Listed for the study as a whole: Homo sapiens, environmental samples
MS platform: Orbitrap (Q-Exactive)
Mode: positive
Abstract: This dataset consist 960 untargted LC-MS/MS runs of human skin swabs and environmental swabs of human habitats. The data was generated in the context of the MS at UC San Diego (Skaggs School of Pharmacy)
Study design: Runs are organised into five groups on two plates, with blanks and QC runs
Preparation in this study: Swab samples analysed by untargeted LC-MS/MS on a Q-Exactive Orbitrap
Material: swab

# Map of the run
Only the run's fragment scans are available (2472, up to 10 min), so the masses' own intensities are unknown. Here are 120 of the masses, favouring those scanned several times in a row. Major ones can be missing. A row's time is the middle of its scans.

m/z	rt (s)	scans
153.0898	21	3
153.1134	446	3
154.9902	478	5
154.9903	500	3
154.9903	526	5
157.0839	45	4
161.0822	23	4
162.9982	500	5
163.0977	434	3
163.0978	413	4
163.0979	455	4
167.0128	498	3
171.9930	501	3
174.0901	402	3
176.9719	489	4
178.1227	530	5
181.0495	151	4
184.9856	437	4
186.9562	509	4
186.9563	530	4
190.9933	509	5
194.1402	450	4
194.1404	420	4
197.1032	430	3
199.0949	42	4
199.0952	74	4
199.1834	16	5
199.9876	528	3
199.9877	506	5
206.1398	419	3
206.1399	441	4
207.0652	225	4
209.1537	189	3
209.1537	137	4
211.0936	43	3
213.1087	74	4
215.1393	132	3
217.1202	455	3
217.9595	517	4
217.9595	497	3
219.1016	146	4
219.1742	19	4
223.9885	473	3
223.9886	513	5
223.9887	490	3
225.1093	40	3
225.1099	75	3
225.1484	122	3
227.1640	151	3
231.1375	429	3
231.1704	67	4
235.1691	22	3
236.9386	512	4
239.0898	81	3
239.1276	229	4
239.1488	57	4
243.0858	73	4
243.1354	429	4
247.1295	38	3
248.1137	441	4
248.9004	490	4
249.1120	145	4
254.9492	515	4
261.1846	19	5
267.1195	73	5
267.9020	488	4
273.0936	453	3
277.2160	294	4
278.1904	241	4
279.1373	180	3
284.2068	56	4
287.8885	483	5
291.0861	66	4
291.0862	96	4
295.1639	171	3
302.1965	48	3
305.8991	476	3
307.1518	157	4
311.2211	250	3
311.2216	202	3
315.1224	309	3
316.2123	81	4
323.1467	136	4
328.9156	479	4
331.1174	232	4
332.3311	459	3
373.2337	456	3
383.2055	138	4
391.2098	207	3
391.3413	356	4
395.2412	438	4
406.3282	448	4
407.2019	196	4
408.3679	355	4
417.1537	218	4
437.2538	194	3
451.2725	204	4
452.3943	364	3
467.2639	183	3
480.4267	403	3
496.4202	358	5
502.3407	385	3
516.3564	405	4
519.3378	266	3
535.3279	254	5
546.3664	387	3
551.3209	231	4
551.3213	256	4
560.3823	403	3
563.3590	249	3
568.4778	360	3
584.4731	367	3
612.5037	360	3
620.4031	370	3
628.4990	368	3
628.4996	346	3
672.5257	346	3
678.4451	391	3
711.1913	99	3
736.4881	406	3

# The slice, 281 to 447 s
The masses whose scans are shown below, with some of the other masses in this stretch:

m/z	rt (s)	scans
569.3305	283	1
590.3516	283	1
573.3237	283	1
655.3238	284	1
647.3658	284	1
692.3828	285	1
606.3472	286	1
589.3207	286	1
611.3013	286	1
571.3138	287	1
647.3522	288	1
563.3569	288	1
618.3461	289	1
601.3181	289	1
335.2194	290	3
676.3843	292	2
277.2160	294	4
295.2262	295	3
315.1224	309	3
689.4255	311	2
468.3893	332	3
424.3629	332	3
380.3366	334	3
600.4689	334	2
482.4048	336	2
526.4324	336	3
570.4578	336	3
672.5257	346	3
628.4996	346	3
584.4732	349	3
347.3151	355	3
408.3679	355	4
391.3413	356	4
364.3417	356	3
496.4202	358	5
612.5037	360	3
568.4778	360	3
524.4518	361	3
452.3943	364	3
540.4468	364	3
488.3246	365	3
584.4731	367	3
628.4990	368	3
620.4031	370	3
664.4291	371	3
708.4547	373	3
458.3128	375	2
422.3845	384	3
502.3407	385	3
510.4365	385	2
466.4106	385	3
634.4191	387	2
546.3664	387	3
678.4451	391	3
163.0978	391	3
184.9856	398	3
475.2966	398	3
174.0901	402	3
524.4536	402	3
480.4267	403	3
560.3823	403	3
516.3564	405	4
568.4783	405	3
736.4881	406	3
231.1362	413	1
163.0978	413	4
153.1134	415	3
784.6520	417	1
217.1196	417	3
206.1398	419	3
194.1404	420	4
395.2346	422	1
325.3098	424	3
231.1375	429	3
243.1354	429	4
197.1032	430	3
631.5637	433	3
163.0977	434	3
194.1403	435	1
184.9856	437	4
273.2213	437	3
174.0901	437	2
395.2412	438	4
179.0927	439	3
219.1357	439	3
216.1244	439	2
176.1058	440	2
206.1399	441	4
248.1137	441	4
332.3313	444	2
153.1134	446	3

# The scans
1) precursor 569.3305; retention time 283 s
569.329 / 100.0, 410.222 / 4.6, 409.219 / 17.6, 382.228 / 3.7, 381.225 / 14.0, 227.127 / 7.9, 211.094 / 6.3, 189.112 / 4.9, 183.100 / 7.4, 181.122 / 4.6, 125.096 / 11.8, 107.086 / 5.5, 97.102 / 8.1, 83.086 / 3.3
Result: Tentative composition C28H50NaO10+.
Peaks:
  83.086 C6H11+
  97.102 C7H13+
  107.086 C8H11+
  181.122 C11H17O2+
  183.100 C8H16NaO3+
  189.112 C9H17O4+
  211.094 C9H16NaO4+
  227.127 C12H19O4+
  381.225 C19H34NaO6+
  409.219 C20H34NaO7+
  569.329 precursor

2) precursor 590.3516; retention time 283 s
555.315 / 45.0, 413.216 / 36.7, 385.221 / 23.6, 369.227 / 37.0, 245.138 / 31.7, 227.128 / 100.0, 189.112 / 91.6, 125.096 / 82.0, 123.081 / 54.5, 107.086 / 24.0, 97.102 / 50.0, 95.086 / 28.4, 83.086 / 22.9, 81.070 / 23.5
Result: Tentative composition C29H52NO11+. (p = 0.67).
Peaks:
  81.070 C6H9+
  83.086 C6H11+
  95.086 C7H11+
  97.102 C7H13+
  107.086 C8H11+
  189.112 C9H17O4+
  227.128 C12H19O4+
  245.138 C12H21O5+
  369.227 C20H33O6+
  385.221 C20H33O7+
  413.216 C21H33O8+
  555.315 C29H47O10+ (H2O + NH3 lost)

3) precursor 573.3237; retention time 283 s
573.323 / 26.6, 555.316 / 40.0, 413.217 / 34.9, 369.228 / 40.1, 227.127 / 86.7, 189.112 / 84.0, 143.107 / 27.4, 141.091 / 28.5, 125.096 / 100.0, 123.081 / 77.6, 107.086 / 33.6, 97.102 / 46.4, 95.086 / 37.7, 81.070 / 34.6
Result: Tentative composition C25H45N6O9+. The call may need more than this one scan. (p = 0.54).
Peaks:
  81.070 C6H9+
  95.086 C7H11+
  97.102 C7H13+
  107.086 C8H11+
  141.091 C8H13O2+
  143.107 C8H15O2+
  189.112 C9H17O4+
  227.127 C12H19O4+
  369.228 C20H33O6+
  555.316 C25H43N6O8+ (H2O lost)
  573.323 precursor

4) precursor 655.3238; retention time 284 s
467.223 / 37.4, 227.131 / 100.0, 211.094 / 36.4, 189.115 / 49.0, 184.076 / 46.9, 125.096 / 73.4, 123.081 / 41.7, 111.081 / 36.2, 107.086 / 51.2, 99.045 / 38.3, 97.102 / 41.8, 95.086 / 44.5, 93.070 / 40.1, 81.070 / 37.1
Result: By mass alone: 111.081 C7H11O+, 107.086 C8H11+, 99.045 C5H7O2+, 97.102 C7H13+, 95.086 C7H11+, 93.070 C7H9+, 81.070 C6H9+.

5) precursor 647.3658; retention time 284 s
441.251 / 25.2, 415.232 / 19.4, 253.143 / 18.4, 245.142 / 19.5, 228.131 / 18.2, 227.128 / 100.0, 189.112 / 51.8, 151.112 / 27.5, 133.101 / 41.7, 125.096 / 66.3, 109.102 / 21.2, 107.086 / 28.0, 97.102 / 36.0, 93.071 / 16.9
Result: Tentative composition C32H55O13+. (p = 0.59).
Peaks:
  97.102 C7H13+
  107.086 C8H11+
  109.102 C8H13+
  133.101 C10H13+
  151.112 C10H15O+
  189.112 C9H17O4+
  227.128 C12H19O4+
  253.143 C14H21O4+
  415.232 C21H35O8+
  441.251 C23H37O8+

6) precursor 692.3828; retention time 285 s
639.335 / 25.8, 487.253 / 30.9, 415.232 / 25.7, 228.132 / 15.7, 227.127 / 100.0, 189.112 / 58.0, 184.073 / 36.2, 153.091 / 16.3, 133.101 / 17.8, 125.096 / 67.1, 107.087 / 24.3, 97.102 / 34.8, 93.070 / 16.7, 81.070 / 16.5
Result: By mass alone: 133.101 C10H13+, 97.102 C7H13+, 93.070 C7H9+, 81.070 C6H9+.

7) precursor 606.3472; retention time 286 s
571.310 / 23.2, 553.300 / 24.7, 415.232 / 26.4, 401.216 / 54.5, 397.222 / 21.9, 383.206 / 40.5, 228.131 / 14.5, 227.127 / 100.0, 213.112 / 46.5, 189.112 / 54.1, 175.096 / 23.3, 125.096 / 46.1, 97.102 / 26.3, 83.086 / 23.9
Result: Tentative composition C29H52NO12+.
Peaks:
  83.086 C6H11+
  97.102 C7H13+
  175.096 C8H15O4+
  189.112 C9H17O4+
  213.112 C11H17O4+
  227.127 C12H19O4+
  383.206 C20H31O7+
  397.222 C21H33O7+
  401.216 C20H33O8+
  415.232 C21H35O8+
  553.300 C29H45O10+ (2 H2O + NH3 lost)
  571.310 C29H47O11+ (H2O + NH3 lost)

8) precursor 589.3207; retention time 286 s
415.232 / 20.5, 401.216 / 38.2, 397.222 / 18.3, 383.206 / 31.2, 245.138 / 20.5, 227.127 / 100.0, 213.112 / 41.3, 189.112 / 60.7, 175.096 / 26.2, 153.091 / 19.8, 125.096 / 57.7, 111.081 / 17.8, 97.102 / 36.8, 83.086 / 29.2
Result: Tentative composition C29H49O12+.
Peaks:
  83.086 C6H11+
  97.102 C7H13+
  111.081 C7H11O+
  153.091 C9H13O2+
  175.096 C8H15O4+
  189.112 C9H17O4+
  213.112 C11H17O4+
  227.127 C12H19O4+
  245.138 C12H21O5+
  383.206 C20H31O7+
  397.222 C21H33O7+
  401.216 C20H33O8+
  415.232 C21H35O8+

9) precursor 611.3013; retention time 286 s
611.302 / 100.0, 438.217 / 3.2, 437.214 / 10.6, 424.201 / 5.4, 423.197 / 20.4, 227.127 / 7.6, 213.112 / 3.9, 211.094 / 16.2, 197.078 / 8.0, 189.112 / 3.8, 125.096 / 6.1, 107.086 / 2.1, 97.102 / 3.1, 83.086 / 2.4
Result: Tentative composition C29H48NaO12+.
Peaks:
  83.086 C6H11+
  97.102 C7H13+
  107.086 C8H11+
  189.112 C9H17O4+
  197.078 C8H14NaO4+
  211.094 C9H16NaO4+
  213.112 C11H17O4+
  227.127 C12H19O4+
  423.197 C20H32NaO8+
  437.214 C21H34NaO8+
  611.302 precursor

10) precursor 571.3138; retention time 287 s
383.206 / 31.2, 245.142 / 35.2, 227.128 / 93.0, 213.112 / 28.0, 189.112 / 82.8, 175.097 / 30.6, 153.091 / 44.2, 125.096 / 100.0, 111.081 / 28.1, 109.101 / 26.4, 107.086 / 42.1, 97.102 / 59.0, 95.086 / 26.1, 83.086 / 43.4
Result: Tentative composition C29H47O11+. A better scan would help confirm this. (p = 0.69).
Peaks:
  83.086 C6H11+
  95.086 C7H11+
  97.102 C7H13+
  107.086 C8H11+
  109.101 C8H13+
  111.081 C7H11O+
  153.091 C9H13O2+
  175.097 C8H15O4+
  189.112 C9H17O4+
  213.112 C11H17O4+
  227.128 C12H19O4+
  383.206 C20H31O7+

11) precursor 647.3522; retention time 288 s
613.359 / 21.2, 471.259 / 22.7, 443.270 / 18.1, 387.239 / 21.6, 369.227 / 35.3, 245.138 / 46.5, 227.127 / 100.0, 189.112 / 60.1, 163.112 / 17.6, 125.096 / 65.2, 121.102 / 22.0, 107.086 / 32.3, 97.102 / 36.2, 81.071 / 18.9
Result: Formula candidates: C32H56O11P+, score 0.15. By mass alone: 121.102 C9H13+, 107.086 C8H11+, 97.102 C7H13+, 81.071 C6H9+.

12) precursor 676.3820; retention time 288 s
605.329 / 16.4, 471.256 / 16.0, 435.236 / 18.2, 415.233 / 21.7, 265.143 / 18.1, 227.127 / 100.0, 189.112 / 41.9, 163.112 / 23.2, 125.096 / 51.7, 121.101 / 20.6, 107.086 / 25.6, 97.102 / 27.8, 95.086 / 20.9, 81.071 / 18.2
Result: By mass alone: 121.101 C9H13+, 107.086 C8H11+, 97.102 C7H13+, 95.086 C7H11+, 81.071 C6H9+.

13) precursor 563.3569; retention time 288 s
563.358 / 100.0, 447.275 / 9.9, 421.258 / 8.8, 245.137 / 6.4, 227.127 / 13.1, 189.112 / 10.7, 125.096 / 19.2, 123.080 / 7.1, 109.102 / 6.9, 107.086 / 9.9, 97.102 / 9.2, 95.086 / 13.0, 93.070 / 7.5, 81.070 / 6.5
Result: Formula candidates: C32H51O8+, score 0.70. Under C32H51O8+: assigned ions: 447.275 C26H39O6+, 421.258 C24H37O6+, 227.127 C12H19O4+, 189.112 C9H17O4+, 109.102 C8H13+, 107.086 C8H11+, 97.102 C7H13+, 95.086 C7H11+, 93.070 C7H9+, 81.070 C6H9+.

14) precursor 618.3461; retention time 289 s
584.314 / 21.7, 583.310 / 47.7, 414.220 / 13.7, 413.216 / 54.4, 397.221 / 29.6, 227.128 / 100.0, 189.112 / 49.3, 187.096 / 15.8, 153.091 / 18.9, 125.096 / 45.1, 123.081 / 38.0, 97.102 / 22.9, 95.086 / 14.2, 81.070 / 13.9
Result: Mass differences fit H2O + NH3 to 583.310. By mass alone: 97.102 C7H13+, 95.086 C7H11+, 81.070 C6H9+.

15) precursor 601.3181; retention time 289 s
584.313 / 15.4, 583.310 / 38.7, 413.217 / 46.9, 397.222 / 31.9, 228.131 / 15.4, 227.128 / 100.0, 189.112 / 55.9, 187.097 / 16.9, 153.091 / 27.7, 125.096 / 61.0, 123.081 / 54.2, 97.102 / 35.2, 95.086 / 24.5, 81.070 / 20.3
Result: C30H49O12+; most likely C30H48O12 as [M+H]+. No structure assigned. A better scan would help confirm this. (p = 0.77).
Peaks:
  81.070 C6H9+
  95.086 C7H11+
  97.102 C7H13+
  153.091 C9H13O2+
  187.097 C9H15O4+
  189.112 C9H17O4+
  227.128 C12H19O4+
  397.222 C21H33O7+
  413.217 C21H33O8+
  583.310 C30H47O11+ (H2O lost)

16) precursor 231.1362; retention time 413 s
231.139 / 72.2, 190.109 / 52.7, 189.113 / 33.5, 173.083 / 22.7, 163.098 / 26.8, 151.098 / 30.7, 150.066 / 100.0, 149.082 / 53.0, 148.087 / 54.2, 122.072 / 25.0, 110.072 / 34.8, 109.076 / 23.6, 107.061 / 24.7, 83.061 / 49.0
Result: By mass alone: 148.087 C8H10N3+, 109.076 C6H9N2+, 83.061 C4H7N2+.

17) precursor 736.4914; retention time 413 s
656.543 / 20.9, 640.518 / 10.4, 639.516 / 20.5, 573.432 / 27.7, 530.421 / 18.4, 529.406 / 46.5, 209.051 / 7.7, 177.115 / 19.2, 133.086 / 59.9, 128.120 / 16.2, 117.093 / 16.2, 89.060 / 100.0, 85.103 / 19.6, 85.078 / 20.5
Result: Tentative composition C34H74NO13S+. A better scan would help confirm this.

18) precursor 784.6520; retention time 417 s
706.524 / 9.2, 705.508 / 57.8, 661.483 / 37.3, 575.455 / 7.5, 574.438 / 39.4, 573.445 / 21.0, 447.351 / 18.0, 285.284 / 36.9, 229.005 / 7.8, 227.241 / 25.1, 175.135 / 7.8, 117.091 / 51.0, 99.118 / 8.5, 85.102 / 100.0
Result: Tentative composition C42H90NO11+. A better scan would help confirm this. Much of the strong signal is not assigned to this ion.

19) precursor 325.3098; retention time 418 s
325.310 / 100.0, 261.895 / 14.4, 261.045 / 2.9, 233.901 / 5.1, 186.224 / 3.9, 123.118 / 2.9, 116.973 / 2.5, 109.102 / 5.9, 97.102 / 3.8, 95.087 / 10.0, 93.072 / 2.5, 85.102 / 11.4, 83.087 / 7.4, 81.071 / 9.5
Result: By mass alone: 123.118 C9H15+, 109.102 C8H13+.

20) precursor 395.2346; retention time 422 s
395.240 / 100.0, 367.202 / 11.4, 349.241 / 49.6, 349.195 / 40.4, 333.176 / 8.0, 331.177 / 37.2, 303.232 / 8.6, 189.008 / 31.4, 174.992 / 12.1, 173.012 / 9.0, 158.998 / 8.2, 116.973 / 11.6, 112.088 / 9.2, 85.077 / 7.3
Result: Mass differences fit C2H6O to 349.195.

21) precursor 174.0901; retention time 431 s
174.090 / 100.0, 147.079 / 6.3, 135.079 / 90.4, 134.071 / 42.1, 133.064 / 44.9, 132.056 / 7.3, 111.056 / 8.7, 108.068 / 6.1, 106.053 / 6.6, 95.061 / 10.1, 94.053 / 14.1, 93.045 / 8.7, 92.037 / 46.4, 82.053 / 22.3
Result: By mass alone: 132.056 C7H6N3+.

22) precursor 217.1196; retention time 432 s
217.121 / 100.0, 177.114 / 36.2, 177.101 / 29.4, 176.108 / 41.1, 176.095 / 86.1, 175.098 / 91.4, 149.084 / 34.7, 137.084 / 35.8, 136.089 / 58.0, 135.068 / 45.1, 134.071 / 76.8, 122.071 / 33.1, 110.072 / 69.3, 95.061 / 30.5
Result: Tentative composition C10H13N6+. A better scan would help confirm this.

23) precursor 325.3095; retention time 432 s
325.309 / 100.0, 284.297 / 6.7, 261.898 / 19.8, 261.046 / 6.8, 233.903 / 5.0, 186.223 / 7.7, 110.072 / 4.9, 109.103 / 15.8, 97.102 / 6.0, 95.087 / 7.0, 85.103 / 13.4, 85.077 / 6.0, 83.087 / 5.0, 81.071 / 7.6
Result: By mass alone: 97.102 C7H13+, 95.087 C7H11+, 85.077 C4H9N2+.

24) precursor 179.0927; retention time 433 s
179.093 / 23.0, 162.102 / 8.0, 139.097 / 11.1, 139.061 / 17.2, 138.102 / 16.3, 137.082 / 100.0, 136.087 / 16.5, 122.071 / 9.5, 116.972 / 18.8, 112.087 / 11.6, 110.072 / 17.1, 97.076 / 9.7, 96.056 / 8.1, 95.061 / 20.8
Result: C8H11N4O+; most likely C8H10N4O as [M+H]+. No structure assigned. (p = 0.83).
Peaks:
  95.061 C5H7N2+ (C3H4N2O lost)
  96.056 C4H6N3+ (C4H5NO lost)
  97.076 C5H9N2+ (C3H2N2O lost)
  110.072 C5H8N3+ (C3H3NO lost)
  112.087 C5H10N3+ (C3HNO lost)
  122.071 C6H8N3+ (C2H3NO lost)
  136.087 C7H10N3+ (HNCO lost)
  137.082 C6H9N4+ (C2H2O lost)
  139.061 C5H7N4O+ (C3H4 lost)
  179.093 precursor

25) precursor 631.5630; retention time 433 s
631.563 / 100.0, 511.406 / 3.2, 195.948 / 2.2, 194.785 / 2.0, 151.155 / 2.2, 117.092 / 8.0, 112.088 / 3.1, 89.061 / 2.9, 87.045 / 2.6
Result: By mass alone: 117.092 C6H13O2+, 89.061 C4H9O2+, 87.045 C4H7O2+.

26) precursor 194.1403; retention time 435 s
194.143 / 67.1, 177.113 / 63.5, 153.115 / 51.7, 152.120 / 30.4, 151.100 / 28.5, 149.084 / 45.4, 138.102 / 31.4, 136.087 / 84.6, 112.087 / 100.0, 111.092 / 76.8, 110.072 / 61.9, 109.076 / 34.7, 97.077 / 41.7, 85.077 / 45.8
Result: Formula candidates: C9H16N5+, score 0.81. Top candidate: [M+H]+ of C9H15N5. Under C9H16N5+: peaks explained: 138.102 C7H12N3+, 136.087 C7H10N3+, 112.087 C5H10N3+, 111.092 C6H11N2+, 110.072 C5H8N3+, 109.076 C6H9N2+, 85.077 C4H9N2+. Mass differences fit NH3 to 177.113.

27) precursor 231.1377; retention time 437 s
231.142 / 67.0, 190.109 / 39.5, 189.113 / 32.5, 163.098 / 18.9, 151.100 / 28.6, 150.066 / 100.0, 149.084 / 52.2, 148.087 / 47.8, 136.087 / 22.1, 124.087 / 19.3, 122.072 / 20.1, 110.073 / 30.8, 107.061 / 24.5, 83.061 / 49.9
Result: By mass alone: 83.061 C4H7N2+.

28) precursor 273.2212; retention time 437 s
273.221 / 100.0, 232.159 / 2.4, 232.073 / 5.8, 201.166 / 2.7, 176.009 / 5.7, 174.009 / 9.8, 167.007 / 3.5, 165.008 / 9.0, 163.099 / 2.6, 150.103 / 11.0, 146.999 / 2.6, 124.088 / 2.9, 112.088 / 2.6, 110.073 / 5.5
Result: Tentative composition C19H29O+. A better scan would help confirm this.

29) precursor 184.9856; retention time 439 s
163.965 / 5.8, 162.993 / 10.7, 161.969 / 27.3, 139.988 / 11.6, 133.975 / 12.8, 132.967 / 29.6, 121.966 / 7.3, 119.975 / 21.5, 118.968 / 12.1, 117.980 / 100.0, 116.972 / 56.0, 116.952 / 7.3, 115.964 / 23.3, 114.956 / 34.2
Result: Reads as inorganic or metal-containing ion. (p = 0.80)

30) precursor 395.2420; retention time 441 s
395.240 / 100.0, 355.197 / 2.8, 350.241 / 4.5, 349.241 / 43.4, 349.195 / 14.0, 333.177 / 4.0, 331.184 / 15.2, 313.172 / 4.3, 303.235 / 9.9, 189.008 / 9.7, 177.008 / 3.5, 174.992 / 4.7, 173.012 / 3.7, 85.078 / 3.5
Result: Tentative composition C20H36NaO6+. A better scan would help confirm this.

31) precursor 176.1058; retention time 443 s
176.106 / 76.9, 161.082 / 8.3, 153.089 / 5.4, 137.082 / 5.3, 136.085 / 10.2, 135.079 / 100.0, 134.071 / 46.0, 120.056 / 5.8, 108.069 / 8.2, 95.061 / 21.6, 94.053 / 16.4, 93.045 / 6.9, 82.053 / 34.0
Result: By mass alone: 134.071 C7H8N3+.

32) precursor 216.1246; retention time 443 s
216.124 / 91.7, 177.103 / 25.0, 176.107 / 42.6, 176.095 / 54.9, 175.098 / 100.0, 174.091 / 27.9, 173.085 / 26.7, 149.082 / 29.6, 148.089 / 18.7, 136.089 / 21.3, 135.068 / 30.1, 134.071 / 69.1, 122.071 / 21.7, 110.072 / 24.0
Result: The ion is C11H14N5+. A better scan would help confirm this.

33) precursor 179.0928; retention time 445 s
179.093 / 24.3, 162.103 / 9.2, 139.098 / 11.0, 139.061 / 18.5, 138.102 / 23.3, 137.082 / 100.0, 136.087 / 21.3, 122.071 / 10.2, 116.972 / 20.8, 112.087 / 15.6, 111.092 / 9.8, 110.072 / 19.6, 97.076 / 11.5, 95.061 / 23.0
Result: C8H11N4O+; most likely C8H10N4O as [M+H]+. No structure assigned. (p = 0.83).
Peaks:
  95.061 C5H7N2+ (C3H4N2O lost)
  97.076 C5H9N2+ (C3H2N2O lost)
  110.072 C5H8N3+ (C3H3NO lost)
  111.092 C6H11N2+ (C2N2O lost)
  112.087 C5H10N3+ (C3HNO lost)
  122.071 C6H8N3+ (C2H3NO lost)
  136.087 C7H10N3+ (HNCO lost)
  137.082 C6H9N4+ (C2H2O lost)
  139.061 C5H7N4O+ (C3H4 lost)
  179.093 precursor

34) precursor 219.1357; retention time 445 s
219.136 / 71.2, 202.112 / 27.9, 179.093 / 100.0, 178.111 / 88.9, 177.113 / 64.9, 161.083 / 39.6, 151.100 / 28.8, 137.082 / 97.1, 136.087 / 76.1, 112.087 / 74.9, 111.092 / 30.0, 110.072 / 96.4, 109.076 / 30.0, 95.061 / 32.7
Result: The ion is C10H15N6+. (p = 0.97).
Peaks:
  95.061 C5H7N2+
  109.076 C6H9N2+
  110.072 C5H8N3+
  111.092 C6H11N2+
  112.087 C5H10N3+
  136.087 C7H10N3+ (C3H5N3 lost)
  137.082 C6H9N4+ (C4H6N2 lost)
  161.083 C8H9N4+ (C2H6N2 lost)
  219.136 precursor

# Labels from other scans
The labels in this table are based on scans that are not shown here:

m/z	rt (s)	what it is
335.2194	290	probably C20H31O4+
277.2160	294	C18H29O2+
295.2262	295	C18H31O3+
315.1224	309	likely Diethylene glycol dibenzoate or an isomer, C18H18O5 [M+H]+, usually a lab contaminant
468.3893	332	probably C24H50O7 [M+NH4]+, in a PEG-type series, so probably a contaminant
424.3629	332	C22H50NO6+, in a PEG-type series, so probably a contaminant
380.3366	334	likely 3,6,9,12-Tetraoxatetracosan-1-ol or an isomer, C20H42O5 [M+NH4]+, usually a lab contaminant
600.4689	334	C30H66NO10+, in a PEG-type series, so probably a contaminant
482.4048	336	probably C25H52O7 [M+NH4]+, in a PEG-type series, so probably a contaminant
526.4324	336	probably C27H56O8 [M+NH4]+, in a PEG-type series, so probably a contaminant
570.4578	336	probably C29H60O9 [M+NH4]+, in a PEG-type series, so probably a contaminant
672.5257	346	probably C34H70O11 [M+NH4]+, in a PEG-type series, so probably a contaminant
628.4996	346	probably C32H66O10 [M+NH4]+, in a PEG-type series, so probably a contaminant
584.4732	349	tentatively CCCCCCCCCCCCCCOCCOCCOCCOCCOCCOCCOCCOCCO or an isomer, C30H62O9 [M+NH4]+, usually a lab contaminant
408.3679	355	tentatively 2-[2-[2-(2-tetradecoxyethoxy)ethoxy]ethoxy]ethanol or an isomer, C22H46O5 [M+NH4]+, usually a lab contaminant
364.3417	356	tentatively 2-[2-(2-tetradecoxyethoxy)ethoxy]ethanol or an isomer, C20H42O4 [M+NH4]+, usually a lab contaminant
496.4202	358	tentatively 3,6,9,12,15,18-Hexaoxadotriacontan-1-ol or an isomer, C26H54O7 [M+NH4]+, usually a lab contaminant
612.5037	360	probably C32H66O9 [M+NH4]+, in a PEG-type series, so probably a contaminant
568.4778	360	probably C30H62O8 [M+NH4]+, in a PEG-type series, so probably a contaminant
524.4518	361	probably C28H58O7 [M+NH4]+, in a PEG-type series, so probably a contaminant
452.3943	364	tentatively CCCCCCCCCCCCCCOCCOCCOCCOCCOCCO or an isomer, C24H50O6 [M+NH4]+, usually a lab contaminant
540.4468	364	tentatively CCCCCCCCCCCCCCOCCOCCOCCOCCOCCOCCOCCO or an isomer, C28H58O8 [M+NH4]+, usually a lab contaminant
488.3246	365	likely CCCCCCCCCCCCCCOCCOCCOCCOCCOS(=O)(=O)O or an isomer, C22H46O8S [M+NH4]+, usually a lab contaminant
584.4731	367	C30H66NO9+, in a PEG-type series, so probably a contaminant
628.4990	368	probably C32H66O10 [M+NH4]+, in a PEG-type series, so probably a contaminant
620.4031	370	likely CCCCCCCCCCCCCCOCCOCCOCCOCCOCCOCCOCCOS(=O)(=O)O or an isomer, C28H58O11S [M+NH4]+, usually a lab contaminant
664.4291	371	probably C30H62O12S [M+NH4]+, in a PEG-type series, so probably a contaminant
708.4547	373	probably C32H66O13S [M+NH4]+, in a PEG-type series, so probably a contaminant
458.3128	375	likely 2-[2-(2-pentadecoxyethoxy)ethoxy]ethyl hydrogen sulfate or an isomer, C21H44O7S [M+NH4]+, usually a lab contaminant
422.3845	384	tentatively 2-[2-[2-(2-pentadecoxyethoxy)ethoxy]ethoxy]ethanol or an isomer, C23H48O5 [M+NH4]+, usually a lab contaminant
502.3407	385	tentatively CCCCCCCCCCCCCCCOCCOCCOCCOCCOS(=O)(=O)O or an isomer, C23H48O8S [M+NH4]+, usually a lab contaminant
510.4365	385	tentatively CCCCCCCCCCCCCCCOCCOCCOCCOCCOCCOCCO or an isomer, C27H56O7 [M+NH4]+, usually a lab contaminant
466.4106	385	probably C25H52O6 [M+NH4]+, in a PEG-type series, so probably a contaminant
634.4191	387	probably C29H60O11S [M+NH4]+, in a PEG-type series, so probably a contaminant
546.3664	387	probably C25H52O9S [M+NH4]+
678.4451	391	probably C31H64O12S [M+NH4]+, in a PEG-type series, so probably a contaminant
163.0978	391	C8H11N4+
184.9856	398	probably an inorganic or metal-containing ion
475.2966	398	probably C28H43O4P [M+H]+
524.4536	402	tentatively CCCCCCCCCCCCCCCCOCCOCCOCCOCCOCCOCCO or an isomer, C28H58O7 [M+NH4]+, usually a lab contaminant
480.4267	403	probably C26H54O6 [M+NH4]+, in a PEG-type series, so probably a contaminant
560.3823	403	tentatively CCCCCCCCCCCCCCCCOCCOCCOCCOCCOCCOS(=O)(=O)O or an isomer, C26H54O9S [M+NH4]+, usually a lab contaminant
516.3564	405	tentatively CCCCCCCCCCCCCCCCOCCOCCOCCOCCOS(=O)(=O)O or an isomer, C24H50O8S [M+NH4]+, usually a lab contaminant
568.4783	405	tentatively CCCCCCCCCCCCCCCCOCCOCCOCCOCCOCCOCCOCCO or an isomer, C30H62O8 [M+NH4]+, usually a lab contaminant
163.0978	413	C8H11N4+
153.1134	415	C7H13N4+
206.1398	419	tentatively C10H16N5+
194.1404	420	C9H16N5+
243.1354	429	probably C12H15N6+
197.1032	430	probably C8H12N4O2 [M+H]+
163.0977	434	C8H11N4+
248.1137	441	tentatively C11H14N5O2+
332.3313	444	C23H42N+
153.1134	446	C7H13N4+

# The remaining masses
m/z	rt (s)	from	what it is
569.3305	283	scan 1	tentatively C28H50NaO10+
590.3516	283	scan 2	tentatively C29H52NO11+
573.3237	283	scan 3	tentatively C25H45N6O9+
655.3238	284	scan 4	no label
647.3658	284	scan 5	tentatively C32H55O13+
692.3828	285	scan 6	no label
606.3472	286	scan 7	tentatively C29H52NO12+
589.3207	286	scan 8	tentatively C29H49O12+
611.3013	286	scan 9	tentatively C29H48NaO12+
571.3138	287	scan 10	tentatively C29H47O11+
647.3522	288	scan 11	no label
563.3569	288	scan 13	no label
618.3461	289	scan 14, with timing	probably [M+NH4]+ of the molecule that gives 601.3181 (C30H48O12)
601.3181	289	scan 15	probably C30H48O12 [M+H]+
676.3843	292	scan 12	no label
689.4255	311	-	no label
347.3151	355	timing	probably [M+H]+ of the molecule that gives 364.3417 (tentatively 2-[2-(2-tetradecoxyethoxy)ethoxy]ethanol or an isomer), usually a lab contaminant
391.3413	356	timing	probably [M+H]+ of the molecule that gives 408.3679 (C22H46O5), usually a lab contaminant
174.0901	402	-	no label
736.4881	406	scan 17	tentatively C34H74NO13S+
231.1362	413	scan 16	no label
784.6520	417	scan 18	tentatively C42H90NO11+ (the spectrum may be mixed)
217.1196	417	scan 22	tentatively C10H13N6+
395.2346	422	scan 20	no label
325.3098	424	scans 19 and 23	no label
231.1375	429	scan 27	no label
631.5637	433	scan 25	no label
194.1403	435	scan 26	no label
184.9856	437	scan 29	probably an inorganic or metal-containing ion
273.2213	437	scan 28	tentatively C19H29O+
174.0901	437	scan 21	no label
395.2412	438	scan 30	tentatively C20H36NaO6+
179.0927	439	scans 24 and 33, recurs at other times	probably C8H10N4O [M+H]+ (perhaps background, or a peak's tail)
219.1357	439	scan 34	C10H15N6+
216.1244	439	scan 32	probably C11H14N5+
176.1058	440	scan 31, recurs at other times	no label (perhaps background, or a peak's tail)
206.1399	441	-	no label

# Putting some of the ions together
- At 289 s, 2 masses probably come from one molecule, C30H48O12: 601.3181 [M+H]+ and 618.3461 [M+NH4]+.
- At 355 s, 2 masses probably come from one molecule, tentatively 2-[2-[2-(2-tetradecoxyethoxy)ethoxy]ethoxy]ethanol or an isomer (C22H46O5), usually a lab contaminant: 408.3679 [M+NH4]+ and 391.3413 [M+H]+.
- At 356 s, 2 masses probably come from one molecule, tentatively 2-[2-(2-tetradecoxyethoxy)ethoxy]ethanol or an isomer (C20H42O4), usually a lab contaminant: 364.3417 [M+NH4]+ and 347.3151 [M+H]+.